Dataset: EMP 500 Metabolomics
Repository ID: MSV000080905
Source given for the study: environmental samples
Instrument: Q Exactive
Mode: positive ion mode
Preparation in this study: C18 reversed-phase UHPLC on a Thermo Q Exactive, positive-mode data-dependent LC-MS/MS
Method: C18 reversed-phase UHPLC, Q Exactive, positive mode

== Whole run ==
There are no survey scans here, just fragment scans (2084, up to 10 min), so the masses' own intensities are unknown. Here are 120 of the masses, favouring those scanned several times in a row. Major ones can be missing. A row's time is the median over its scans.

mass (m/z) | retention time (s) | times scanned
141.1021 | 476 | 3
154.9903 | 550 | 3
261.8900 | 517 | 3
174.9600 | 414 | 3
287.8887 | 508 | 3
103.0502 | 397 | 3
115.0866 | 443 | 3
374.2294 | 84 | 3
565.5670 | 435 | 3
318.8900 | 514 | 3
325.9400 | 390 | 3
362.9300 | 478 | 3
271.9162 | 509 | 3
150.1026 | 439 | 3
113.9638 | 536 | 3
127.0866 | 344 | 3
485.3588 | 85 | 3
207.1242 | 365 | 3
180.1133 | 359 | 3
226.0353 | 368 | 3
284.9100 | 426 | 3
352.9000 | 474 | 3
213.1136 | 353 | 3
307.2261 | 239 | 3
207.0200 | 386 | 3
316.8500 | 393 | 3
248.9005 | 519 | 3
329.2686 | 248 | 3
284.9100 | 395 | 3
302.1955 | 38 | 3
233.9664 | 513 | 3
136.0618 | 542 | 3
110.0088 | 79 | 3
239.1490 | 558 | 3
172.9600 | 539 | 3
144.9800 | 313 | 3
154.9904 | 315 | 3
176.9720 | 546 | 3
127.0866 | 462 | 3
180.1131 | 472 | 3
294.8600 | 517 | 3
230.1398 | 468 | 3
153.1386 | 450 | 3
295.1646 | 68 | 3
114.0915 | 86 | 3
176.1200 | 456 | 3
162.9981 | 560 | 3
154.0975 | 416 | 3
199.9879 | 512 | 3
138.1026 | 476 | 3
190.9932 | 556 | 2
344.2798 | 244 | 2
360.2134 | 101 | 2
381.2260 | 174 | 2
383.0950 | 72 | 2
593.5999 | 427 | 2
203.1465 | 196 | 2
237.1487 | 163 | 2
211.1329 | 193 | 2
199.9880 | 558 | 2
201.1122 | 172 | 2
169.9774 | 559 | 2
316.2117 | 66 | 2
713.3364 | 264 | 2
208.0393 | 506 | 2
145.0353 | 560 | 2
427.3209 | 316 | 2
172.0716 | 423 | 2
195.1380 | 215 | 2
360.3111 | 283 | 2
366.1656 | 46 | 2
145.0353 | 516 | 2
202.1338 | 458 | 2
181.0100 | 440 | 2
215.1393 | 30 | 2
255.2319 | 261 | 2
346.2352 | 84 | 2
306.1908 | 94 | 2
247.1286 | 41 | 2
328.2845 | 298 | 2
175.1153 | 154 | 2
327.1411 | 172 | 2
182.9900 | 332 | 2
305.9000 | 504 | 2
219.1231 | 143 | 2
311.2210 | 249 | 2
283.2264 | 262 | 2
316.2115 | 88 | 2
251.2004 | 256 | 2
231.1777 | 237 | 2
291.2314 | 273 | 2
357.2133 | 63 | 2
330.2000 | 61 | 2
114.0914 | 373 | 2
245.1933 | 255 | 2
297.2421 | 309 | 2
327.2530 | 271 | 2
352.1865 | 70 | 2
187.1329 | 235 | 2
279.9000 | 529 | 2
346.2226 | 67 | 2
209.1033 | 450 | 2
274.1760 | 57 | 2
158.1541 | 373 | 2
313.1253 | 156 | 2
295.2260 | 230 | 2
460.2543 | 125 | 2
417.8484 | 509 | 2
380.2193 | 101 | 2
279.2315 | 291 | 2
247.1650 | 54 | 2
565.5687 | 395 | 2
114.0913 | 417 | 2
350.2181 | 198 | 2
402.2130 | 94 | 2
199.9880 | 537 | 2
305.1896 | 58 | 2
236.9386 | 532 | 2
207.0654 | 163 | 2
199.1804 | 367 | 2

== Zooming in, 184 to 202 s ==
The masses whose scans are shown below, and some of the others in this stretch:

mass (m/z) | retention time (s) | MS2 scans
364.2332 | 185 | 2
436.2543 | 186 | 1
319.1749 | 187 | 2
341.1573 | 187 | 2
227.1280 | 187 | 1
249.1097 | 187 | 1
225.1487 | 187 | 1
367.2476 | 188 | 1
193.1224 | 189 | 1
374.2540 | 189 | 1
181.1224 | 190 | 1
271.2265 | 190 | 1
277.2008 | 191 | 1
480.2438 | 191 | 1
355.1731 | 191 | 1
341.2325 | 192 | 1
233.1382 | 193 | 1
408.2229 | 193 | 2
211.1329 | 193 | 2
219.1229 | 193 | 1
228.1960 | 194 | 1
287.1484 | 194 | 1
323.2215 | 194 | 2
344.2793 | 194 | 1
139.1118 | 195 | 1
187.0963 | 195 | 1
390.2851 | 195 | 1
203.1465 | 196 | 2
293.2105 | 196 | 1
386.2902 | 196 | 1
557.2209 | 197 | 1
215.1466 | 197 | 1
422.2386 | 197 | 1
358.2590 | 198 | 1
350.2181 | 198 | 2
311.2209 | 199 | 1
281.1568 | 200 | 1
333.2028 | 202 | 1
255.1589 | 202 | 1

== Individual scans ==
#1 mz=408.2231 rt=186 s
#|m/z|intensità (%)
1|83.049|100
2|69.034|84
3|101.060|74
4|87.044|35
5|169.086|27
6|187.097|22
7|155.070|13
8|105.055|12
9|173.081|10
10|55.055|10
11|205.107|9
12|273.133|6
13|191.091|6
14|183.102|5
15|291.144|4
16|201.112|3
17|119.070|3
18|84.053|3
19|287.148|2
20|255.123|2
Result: Likely formula C18H30O9 ([M+NH4]+, ion C18H34NO9+). Estimated probability 0.98. Class: Carboxylic acids and derivatives.
Peaks:
- 55.055: C4H7+
- 69.034: C4H5O+
- 83.049: C5H7O+
- 87.044: C4H7O2+
- 101.060: C5H9O2+
- 105.055: C4H9O3+
- 155.070: C8H11O3+
- 169.086: C9H13O3+
- 173.081: C8H13O4+
- 183.102: C10H15O3+
- 187.097: C9H15O4+
- 191.091: C8H15O5+
- 205.107: C9H17O5+
- 273.133: C13H21O6+

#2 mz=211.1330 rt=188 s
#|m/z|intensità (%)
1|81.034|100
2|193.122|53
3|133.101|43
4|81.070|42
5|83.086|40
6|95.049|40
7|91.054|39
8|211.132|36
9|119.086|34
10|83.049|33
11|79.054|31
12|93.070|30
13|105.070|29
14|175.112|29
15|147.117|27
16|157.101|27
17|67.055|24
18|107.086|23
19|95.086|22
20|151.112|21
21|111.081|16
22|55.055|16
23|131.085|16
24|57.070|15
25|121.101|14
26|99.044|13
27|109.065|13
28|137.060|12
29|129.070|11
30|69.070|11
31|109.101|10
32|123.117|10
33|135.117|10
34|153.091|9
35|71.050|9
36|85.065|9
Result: Composition C12H19O3+; not identified further. Estimated probability 1.00.
Peaks:
- 55.055: C4H7+
- 57.070: C4H9+
- 67.055: C5H7+
- 69.070: C5H9+
- 71.050: C4H7O+
- 79.054: C6H7+
- 81.034: C5H5O+
- 81.070: C6H9+
- 83.049: C5H7O+
- 83.086: C6H11+
- 85.065: C5H9O+
- 91.054: C7H7+
- 93.070: C7H9+
- 95.049: C6H7O+
- 95.086: C7H11+
- 99.044: C5H7O2+
- 105.070: C8H9+
- 107.086: C8H11+
- 109.065: C7H9O+
- 109.101: C8H13+
- 111.081: C7H11O+
- 119.086: C9H11+ loss of C3H8O3
- 121.101: C9H13+ loss of C3H6O3
- 123.117: C9H15+ loss of C3H4O3
- 129.070: C10H9+
- 131.085: C10H11+
- 133.101: C10H13+ loss of C2H6O3
- 135.117: C10H15+ loss of C2H4O3
- 137.060: C8H9O2+ loss of C4H10O
- 147.117: C11H15+ loss of CH2O2 + H2O
- 151.112: C10H15O+ loss of C2H4O2
- 153.091: C9H13O2+ loss of C3H6O
- 157.101: C12H13+ loss of 3 H2O
- 175.112: C12H15O+ loss of 2 H2O
- 193.122: C12H17O2+ loss of H2O
- 211.132: C12H19O3+ precursor

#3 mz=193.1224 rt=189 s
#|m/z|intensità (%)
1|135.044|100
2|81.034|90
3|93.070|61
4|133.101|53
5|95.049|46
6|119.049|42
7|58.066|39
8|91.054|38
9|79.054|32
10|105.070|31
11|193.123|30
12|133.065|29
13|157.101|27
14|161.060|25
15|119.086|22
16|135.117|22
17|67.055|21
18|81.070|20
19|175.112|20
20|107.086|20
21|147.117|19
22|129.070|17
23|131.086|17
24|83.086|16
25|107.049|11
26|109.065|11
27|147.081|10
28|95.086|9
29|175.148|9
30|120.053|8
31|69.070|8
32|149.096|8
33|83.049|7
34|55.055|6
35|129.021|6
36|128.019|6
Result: Composition C12H17O2+; not identified further. Possibly formed in the source. Estimated probability 0.99.
Peaks:
- 55.055: C4H7+
- 67.055: C5H7+
- 69.070: C5H9+
- 79.054: C6H7+
- 81.034: C5H5O+
- 81.070: C6H9+
- 83.049: C5H7O+
- 83.086: C6H11+
- 91.054: C7H7+
- 93.070: C7H9+
- 95.049: C6H7O+ loss of C6H10O
- 95.086: C7H11+ loss of C5H6O2
- 105.070: C8H9+ loss of C4H8O2
- 107.049: C7H7O+ loss of C5H10O
- 107.086: C8H11+ loss of C4H6O2
- 109.065: C7H9O+ loss of C5H8O
- 119.049: C8H7O+ loss of C4H10O
- 119.086: C9H11+ loss of C3H6O2
- 129.070: C10H9+
- 131.086: C10H11+ loss of C2H6O2
- 133.065: C9H9O+ loss of C3H8O
- 133.101: C10H13+ loss of C2H4O2
- 135.044: C8H7O2+ loss of C4H10
- 135.117: C10H15+ loss of C2H2O2
- 147.081: C10H11O+ loss of C2H6O
- 147.117: C11H15+ loss of CH2O2
- 149.096: C10H13O+ loss of C2H4O
- 157.101: C12H13+ loss of 2 H2O
- 175.112: C12H15O+ loss of H2O
- 193.123: C12H17O2+ precursor

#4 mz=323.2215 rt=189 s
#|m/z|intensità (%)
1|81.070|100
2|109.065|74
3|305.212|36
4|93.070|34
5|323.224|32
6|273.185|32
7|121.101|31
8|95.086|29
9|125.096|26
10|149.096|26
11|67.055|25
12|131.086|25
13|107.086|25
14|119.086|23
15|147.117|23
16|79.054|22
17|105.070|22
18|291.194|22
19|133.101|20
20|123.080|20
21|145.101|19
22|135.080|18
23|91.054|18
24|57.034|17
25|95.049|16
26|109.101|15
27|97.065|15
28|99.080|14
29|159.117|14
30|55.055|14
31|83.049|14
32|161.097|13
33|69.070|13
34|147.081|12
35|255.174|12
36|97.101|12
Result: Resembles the [M+H-H2O]+ spectrum of FA 18:3;O2 (m/z 293.2111); the precursor differs by +CH2O. 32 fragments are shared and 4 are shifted. That gives C19H31O4+. The scaffold is a hypothesis.
Peaks:
- 55.055: C4H7+
- 57.034: C3H5O+
- 67.055: C5H7+
- 69.070: C5H9+
- 79.054: C6H7+
- 81.070: C6H9+
- 83.049: C5H7O+
- 91.054: C7H7+
- 93.070: C7H9+
- 95.049: C6H7O+
- 95.086: C7H11+
- 97.065: C6H9O+
- 97.101: C7H13+
- 99.080: C6H11O+
- 105.070: C8H9+
- 107.086: C8H11+
- 109.065: C7H9O+
- 109.101: C8H13+
- 119.086: C9H11+
- 121.101: C9H13+
- 123.080: C8H11O+
- 125.096: C8H13O+
- 131.086: C10H11+
- 133.101: C10H13+
- 135.080: C9H11O+
- 145.101: C11H13+
- 147.081: C10H11O+
- 147.117: C11H15+
- 149.096: C10H13O+
- 159.117: C12H15+
- 161.097: C11H13O+
- 305.212: C19H29O3+ loss of H2O
- 323.224: C19H31O4+ precursor

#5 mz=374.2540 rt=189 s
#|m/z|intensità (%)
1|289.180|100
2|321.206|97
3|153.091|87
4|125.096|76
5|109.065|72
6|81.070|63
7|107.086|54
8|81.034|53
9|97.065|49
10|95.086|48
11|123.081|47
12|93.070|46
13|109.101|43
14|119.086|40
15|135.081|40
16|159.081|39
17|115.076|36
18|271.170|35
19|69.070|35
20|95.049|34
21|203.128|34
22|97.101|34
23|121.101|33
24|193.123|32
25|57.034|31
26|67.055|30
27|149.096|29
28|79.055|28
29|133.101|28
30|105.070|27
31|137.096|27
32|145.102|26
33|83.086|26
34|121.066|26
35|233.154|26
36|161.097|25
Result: Likely formula C19H32O6 ([M+NH4]+, ion C19H36NO6+). Estimated probability 0.98.
Peaks:
- 57.034: C3H5O+
- 67.055: C5H7+
- 69.070: C5H9+
- 79.055: C6H7+
- 81.034: C5H5O+
- 81.070: C6H9+
- 83.086: C6H11+
- 93.070: C7H9+
- 95.049: C6H7O+
- 95.086: C7H11+
- 97.065: C6H9O+
- 97.101: C7H13+
- 105.070: C8H9+
- 107.086: C8H11+
- 109.065: C7H9O+
- 109.101: C8H13+
- 115.076: C6H11O2+
- 119.086: C9H11+
- 121.066: C8H9O+
- 121.101: C9H13+
- 123.081: C8H11O+
- 125.096: C8H13O+
- 133.101: C10H13+
- 135.081: C9H11O+
- 137.096: C9H13O+
- 145.102: C11H13+
- 149.096: C10H13O+
- 153.091: C9H13O2+
- 159.081: C11H11O+
- 161.097: C11H13O+
- 193.123: C12H17O2+
- 203.128: C10H19O4+
- 271.170: C18H23O2+
- 289.180: C18H25O3+
- 321.206: C19H29O4+ loss of 2 H2O + NH3

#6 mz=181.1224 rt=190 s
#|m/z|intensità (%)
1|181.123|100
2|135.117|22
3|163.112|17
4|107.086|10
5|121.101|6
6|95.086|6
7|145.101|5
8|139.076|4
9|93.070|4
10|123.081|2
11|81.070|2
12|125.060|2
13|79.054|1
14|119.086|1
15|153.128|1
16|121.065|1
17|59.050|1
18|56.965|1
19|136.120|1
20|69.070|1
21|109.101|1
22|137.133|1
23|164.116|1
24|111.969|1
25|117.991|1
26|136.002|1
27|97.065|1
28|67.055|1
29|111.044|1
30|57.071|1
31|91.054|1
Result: Putatively Dihydroactinidiolide (C11H16O2, [M+H]+): C12(C)CCCC(C)(C)C1=CC(=O)O2. Class: Organoheterocyclic compounds > Benzofurans.
Peaks:
- 57.071: C4H9+
- 59.050: C3H7O+
- 67.055: C5H7+
- 69.070: C5H9+
- 79.054: C6H7+
- 81.070: C6H9+
- 91.054: C7H7+ loss of C4H10O2
- 93.070: C7H9+ loss of C4H8O2
- 95.086: C7H11+ loss of C4H6O2
- 97.065: C6H9O+ loss of C5H8O
- 107.086: C8H11+ loss of C3H6O2
- 109.101: C8H13+ loss of C3H4O2
- 111.044: C6H7O2+ loss of C5H10
- 119.086: C9H11+ loss of C2H6O2
- 121.065: C8H9O+ loss of C3H8O
- 121.101: C9H13+ loss of C2H4O2
- 123.081: C8H11O+ loss of C3H6O
- 125.060: C7H9O2+ loss of C4H8
- 135.117: C10H15+ loss of CH2O2
- 137.133: C10H17+ loss of CO2
- 139.076: C8H11O2+ loss of C3H6
- 145.101: C11H13+ loss of 2 H2O
- 153.128: C10H17O+ loss of CO
- 163.112: C11H15O+ loss of H2O
- 181.123: C11H17O2+ precursor

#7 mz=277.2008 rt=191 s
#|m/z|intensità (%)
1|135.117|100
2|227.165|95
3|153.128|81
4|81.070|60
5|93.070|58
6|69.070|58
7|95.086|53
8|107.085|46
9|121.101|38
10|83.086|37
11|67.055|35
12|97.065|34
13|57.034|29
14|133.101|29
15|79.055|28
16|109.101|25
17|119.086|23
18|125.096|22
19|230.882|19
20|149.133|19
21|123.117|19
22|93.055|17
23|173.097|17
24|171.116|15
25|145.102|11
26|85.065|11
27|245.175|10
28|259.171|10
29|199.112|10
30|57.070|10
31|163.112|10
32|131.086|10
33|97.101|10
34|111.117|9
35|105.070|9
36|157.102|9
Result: Likely formula C14H28O5 ([M+H]+, ion C14H29O5+). Estimated probability 0.97.
Peaks:
- 57.034: C3H5O+
- 57.070: C4H9+
- 67.055: C5H7+
- 69.070: C5H9+
- 79.055: C6H7+
- 81.070: C6H9+
- 83.086: C6H11+
- 85.065: C5H9O+
- 93.055: C3H9O3+
- 93.070: C7H9+
- 95.086: C7H11+
- 97.065: C6H9O+
- 97.101: C7H13+
- 105.070: C8H9+
- 107.085: C8H11+
- 109.101: C8H13+
- 111.117: C8H15+
- 119.086: C9H11+
- 121.101: C9H13+
- 123.117: C9H15+
- 125.096: C8H13O+
- 131.086: C10H11+
- 133.101: C10H13+
- 135.117: C10H15+
- 145.102: C11H13+
- 149.133: C11H17+
- 163.112: C11H15O+
- 227.165: C13H23O3+
- 245.175: C13H25O4+ loss of CH4O

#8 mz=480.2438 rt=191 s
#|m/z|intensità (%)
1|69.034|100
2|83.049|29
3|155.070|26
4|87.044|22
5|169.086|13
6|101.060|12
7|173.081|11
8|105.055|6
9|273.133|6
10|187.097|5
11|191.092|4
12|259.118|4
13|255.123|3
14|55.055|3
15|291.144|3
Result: Likely formula C21H34O11 ([M+NH4]+, ion C21H38NO11+). Estimated probability 1.00. Class: Carboxylic acids and derivatives.
Peaks:
- 69.034: C4H5O+
- 83.049: C5H7O+
- 87.044: C4H7O2+
- 101.060: C5H9O2+
- 105.055: C4H9O3+
- 155.070: C8H11O3+
- 169.086: C9H13O3+
- 173.081: C8H13O4+
- 187.097: C9H15O4+
- 191.092: C8H15O5+
- 273.133: C13H21O6+

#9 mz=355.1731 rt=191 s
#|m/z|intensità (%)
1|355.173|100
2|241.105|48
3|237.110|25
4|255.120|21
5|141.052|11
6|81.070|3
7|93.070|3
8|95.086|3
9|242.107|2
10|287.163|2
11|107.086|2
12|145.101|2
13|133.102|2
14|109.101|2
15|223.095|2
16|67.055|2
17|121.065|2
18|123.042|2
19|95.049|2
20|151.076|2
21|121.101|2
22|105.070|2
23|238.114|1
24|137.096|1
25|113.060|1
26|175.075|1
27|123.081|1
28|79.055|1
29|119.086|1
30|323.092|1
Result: Likely formula C16H28O7 ([M+Na]+, ion C16H28NaO7+). Estimated probability 0.99.
Peaks:
- 81.070: C6H9+
- 93.070: C7H9+
- 95.086: C7H11+
- 107.086: C8H11+
- 133.102: C10H13+
- 141.052: C5H10NaO3+
- 145.101: C11H13+
- 237.110: C11H18NaO4+
- 241.105: C10H18NaO5+
- 255.120: C11H20NaO5+
- 355.173: C16H28NaO7+ precursor

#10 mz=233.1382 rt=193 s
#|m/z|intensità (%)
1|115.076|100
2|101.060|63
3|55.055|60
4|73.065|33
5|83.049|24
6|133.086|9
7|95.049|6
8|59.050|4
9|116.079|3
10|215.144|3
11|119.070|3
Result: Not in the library, but it fragments like Ethylene glycol diglycidyl ether (C(COCC1CO1)OCC1CO1) offset by +58.0419 = +C3H6O. 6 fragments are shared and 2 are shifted. Ion C11H21O5+, neutral C11H20O5. The formula is firmer than the structure.
Peaks:
- 55.055: C4H7+
- 59.050: C3H7O+
- 73.065: C4H9O+
- 83.049: C5H7O+
- 101.060: C5H9O2+
- 115.076: C6H11O2+
- 119.070: C5H11O3+
- 133.086: C6H13O3+

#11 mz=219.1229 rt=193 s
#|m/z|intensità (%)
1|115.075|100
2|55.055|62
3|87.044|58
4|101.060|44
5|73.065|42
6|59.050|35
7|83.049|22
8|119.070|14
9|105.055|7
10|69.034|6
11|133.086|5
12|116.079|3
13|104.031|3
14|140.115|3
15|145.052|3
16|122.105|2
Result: Likely formula C10H18O5 ([M+H]+, ion C10H19O5+). Estimated probability 0.99.
Peaks:
- 55.055: C4H7+
- 59.050: C3H7O+
- 69.034: C4H5O+
- 73.065: C4H9O+
- 83.049: C5H7O+
- 87.044: C4H7O2+
- 101.060: C5H9O2+
- 105.055: C4H9O3+
- 115.075: C6H11O2+
- 119.070: C5H11O3+
- 133.086: C6H13O3+ loss of C4H6O2
Chance of each structure for C10H18O5 [M+H]+:
- 3-(3-hydroxypentanoyloxy)pentanoic acid, CCC(O)CC(=O)OC(CC)CC(=O)O: 4%
- methyl 3-(3-hydroxybutanoyloxy)pentanoate, CCC(CC(=O)OC)OC(=O)CC(C)O: 4%
- 3-(3-hydroxyhexanoyloxy)butanoic acid, CCCC(O)CC(=O)OC(C)CC(=O)O: 4%
- something else: 88%

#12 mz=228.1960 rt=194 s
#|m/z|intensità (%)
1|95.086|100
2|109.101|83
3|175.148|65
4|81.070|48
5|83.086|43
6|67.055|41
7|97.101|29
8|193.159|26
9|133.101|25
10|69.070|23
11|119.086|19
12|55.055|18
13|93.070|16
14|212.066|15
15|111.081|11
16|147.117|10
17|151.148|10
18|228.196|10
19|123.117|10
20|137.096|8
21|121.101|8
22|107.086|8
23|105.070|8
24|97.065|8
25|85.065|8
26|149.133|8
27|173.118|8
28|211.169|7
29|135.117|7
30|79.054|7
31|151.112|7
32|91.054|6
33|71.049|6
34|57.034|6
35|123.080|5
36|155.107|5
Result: Composition C13H26NO2+; not identified further. Estimated probability 1.00. Class: Fatty Acyls.
Peaks:
- 55.055: C4H7+
- 57.034: C3H5O+
- 67.055: C5H7+
- 69.070: C5H9+
- 71.049: C4H7O+
- 79.054: C6H7+
- 81.070: C6H9+
- 83.086: C6H11+
- 85.065: C5H9O+
- 91.054: C7H7+
- 93.070: C7H9+
- 95.086: C7H11+
- 97.065: C6H9O+
- 97.101: C7H13+
- 105.070: C8H9+
- 107.086: C8H11+
- 109.101: C8H13+
- 111.081: C7H11O+
- 119.086: C9H11+
- 121.101: C9H13+
- 123.080: C8H11O+
- 123.117: C9H15+
- 133.101: C10H13+
- 135.117: C10H15+
- 147.117: C11H15+
- 149.133: C11H17+
- 151.112: C10H15O+
- 151.148: C11H19+ loss of C2H7NO2
- 155.107: C9H15O2+ loss of C4H11N
- 175.148: C13H19+ loss of 2 H2O + NH3
- 193.159: C13H21O+ loss of H2O + NH3
- 211.169: C13H23O2+ loss of NH3
- 228.196: C13H26NO2+ precursor

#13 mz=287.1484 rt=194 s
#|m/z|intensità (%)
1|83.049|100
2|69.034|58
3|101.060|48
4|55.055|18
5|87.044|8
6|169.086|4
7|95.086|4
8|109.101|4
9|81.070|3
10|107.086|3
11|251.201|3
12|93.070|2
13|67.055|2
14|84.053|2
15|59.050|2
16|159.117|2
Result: Composition C14H23O6+; not identified further. Estimated probability 0.99.
Peaks:
- 55.055: C4H7+
- 69.034: C4H5O+
- 83.049: C5H7O+
- 87.044: C4H7O2+
- 101.060: C5H9O2+
- 169.086: C9H13O3+

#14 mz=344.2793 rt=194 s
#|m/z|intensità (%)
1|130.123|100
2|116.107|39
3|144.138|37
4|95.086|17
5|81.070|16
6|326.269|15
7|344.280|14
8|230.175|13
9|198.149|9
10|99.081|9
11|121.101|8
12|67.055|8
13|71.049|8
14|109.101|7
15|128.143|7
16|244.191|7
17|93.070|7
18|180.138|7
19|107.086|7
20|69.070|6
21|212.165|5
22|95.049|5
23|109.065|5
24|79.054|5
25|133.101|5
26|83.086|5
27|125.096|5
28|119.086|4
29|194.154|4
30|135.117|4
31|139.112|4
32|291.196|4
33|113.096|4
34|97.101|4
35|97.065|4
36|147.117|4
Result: Composition C19H38NO4+; not identified further. Estimated probability 0.95.
Peaks:
- 67.055: C5H7+
- 69.070: C5H9+
- 71.049: C4H7O+
- 79.054: C6H7+
- 81.070: C6H9+
- 83.086: C6H11+
- 93.070: C7H9+
- 95.049: C6H7O+
- 95.086: C7H11+
- 99.081: C6H11O+
- 107.086: C8H11+
- 109.065: C7H9O+
- 109.101: C8H13+
- 113.096: C7H13O+
- 116.107: C6H14NO+
- 119.086: C9H11+
- 121.101: C9H13+
- 125.096: C8H13O+
- 128.143: C8H18N+
- 130.123: C7H16NO+
- 133.101: C10H13+
- 135.117: C10H15+
- 139.112: C9H15O+
- 144.138: C8H18NO+
- 180.138: C11H18NO+
- 198.149: C11H20NO2+
- 212.165: C12H22NO2+
- 230.175: C12H24NO3+
- 244.191: C13H26NO3+
- 326.269: C19H36NO3+ loss of H2O
- 344.280: C19H38NO4+ precursor

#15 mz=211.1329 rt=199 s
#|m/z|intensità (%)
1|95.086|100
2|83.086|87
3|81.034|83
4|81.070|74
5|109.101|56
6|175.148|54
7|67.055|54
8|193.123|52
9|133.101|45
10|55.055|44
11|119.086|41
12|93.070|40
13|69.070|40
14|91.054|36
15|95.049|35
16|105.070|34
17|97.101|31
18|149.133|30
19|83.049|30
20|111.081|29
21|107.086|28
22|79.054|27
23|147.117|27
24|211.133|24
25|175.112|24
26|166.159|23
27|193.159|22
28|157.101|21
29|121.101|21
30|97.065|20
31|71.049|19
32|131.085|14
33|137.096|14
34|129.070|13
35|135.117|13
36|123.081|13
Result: Composition C12H19O3+; not identified further. Estimated probability 1.00.
Peaks:
- 55.055: C4H7+
- 67.055: C5H7+
- 69.070: C5H9+
- 71.049: C4H7O+
- 79.054: C6H7+
- 81.034: C5H5O+
- 81.070: C6H9+
- 83.049: C5H7O+
- 83.086: C6H11+
- 91.054: C7H7+
- 93.070: C7H9+
- 95.049: C6H7O+
- 95.086: C7H11+
- 97.065: C6H9O+
- 97.101: C7H13+
- 105.070: C8H9+
- 107.086: C8H11+
- 109.101: C8H13+
- 111.081: C7H11O+
- 119.086: C9H11+ loss of C3H8O3
- 121.101: C9H13+ loss of C3H6O3
- 123.081: C8H11O+ loss of C4H8O2
- 129.070: C10H9+
- 131.085: C10H11+
- 133.101: C10H13+ loss of C2H6O3
- 135.117: C10H15+ loss of C2H4O3
- 137.096: C9H13O+ loss of C3H6O2
- 147.117: C11H15+ loss of CH2O2 + H2O
- 149.133: C11H17+ loss of CH2O3
- 157.101: C12H13+ loss of 3 H2O
- 175.112: C12H15O+ loss of 2 H2O
- 193.123: C12H17O2+ loss of H2O
- 211.133: C12H19O3+ precursor

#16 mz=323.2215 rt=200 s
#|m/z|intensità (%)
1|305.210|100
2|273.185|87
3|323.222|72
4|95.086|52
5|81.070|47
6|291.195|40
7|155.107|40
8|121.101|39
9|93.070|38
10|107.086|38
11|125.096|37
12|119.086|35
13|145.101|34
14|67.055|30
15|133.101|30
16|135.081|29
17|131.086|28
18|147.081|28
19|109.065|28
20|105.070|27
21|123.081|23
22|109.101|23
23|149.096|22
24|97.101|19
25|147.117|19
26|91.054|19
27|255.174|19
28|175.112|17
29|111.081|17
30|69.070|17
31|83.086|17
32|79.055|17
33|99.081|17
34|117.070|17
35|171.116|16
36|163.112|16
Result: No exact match. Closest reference: FA 18:3;O2 ([M+H-H2O]+ 293.2111), shifted by +30.0106 (+CH2O). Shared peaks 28, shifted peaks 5. That gives C19H31O4+. The scaffold is a hypothesis.
Peaks:
- 67.055: C5H7+
- 69.070: C5H9+
- 79.055: C6H7+
- 81.070: C6H9+
- 83.086: C6H11+
- 91.054: C7H7+
- 93.070: C7H9+
- 95.086: C7H11+
- 97.101: C7H13+
- 99.081: C6H11O+
- 105.070: C8H9+
- 107.086: C8H11+
- 109.065: C7H9O+
- 109.101: C8H13+
- 111.081: C7H11O+
- 117.070: C9H9+
- 119.086: C9H11+
- 121.101: C9H13+
- 123.081: C8H11O+
- 125.096: C8H13O+
- 131.086: C10H11+
- 133.101: C10H13+
- 135.081: C9H11O+
- 145.101: C11H13+
- 147.081: C10H11O+
- 147.117: C11H15+
- 149.096: C10H13O+
- 155.107: C9H15O2+
- 163.112: C11H15O+
- 175.112: C12H15O+
- 305.210: C19H29O3+ loss of H2O
- 323.222: C19H31O4+ precursor

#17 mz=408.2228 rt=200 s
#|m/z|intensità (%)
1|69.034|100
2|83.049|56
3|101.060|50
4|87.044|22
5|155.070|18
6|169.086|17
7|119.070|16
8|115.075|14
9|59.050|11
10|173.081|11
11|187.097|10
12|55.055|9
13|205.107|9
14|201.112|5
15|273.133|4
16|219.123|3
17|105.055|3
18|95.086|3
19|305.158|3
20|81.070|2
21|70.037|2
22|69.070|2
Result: Likely formula C18H30O9 ([M+NH4]+, ion C18H34NO9+). Estimated probability 0.98. Class: Carboxylic acids and derivatives.
Peaks:
- 55.055: C4H7+
- 59.050: C3H7O+
- 69.034: C4H5O+
- 83.049: C5H7O+
- 87.044: C4H7O2+
- 101.060: C5H9O2+
- 115.075: C6H11O2+
- 119.070: C5H11O3+
- 155.070: C8H11O3+
- 169.086: C9H13O3+
- 173.081: C8H13O4+
- 187.097: C9H15O4+
- 201.112: C10H17O4+
- 205.107: C9H17O5+

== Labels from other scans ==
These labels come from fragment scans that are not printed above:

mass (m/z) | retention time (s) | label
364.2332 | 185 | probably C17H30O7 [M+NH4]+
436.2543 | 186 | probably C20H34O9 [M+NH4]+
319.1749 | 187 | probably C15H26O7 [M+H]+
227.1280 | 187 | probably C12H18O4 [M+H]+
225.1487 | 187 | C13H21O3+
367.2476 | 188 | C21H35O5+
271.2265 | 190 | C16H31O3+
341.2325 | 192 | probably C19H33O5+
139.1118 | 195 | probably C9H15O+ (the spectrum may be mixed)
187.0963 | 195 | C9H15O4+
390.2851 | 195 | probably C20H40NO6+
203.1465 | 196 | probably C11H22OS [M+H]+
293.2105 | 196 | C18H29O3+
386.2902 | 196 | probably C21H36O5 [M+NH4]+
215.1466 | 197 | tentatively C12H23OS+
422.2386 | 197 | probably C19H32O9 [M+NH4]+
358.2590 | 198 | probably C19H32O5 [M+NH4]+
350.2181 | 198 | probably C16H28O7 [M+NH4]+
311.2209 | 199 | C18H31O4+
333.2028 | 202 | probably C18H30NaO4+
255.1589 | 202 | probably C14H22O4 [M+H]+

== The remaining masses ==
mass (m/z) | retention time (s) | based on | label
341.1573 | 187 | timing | probably [M+Na]+ of the molecule that gives 319.1749 (C15H26O7)
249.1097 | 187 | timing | probably [M+Na]+ of the molecule that gives 227.1280 (C12H18O4)
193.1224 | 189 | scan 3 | C12H17O2+
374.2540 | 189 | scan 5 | probably C19H32O6 [M+NH4]+
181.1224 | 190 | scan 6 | putatively Dihydroactinidiolide, C11H16O2 [M+H]+
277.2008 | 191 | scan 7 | probably C14H28O5 [M+H]+
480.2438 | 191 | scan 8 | probably C21H34O11 [M+NH4]+
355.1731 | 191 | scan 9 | probably C16H28O7 [M+Na]+
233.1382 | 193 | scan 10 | C11H21O5+
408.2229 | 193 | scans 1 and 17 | probably C18H30O9 [M+NH4]+
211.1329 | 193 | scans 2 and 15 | C12H19O3+
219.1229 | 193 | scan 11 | probably C10H18O5 [M+H]+
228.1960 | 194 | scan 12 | C13H26NO2+
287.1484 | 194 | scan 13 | C14H23O6+
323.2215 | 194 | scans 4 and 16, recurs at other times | C19H31O4+ (perhaps background, or a peak's tail)
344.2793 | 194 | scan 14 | C19H38NO4+
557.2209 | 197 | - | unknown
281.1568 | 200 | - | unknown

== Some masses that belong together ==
- At 187 s, 2 masses probably come from one molecule, C15H26O7: 319.1749 [M+H]+ and 341.1573 [M+Na]+.
- At 187 s, 2 masses probably come from one molecule, C12H18O4: 227.1280 [M+H]+ and 249.1097 [M+Na]+.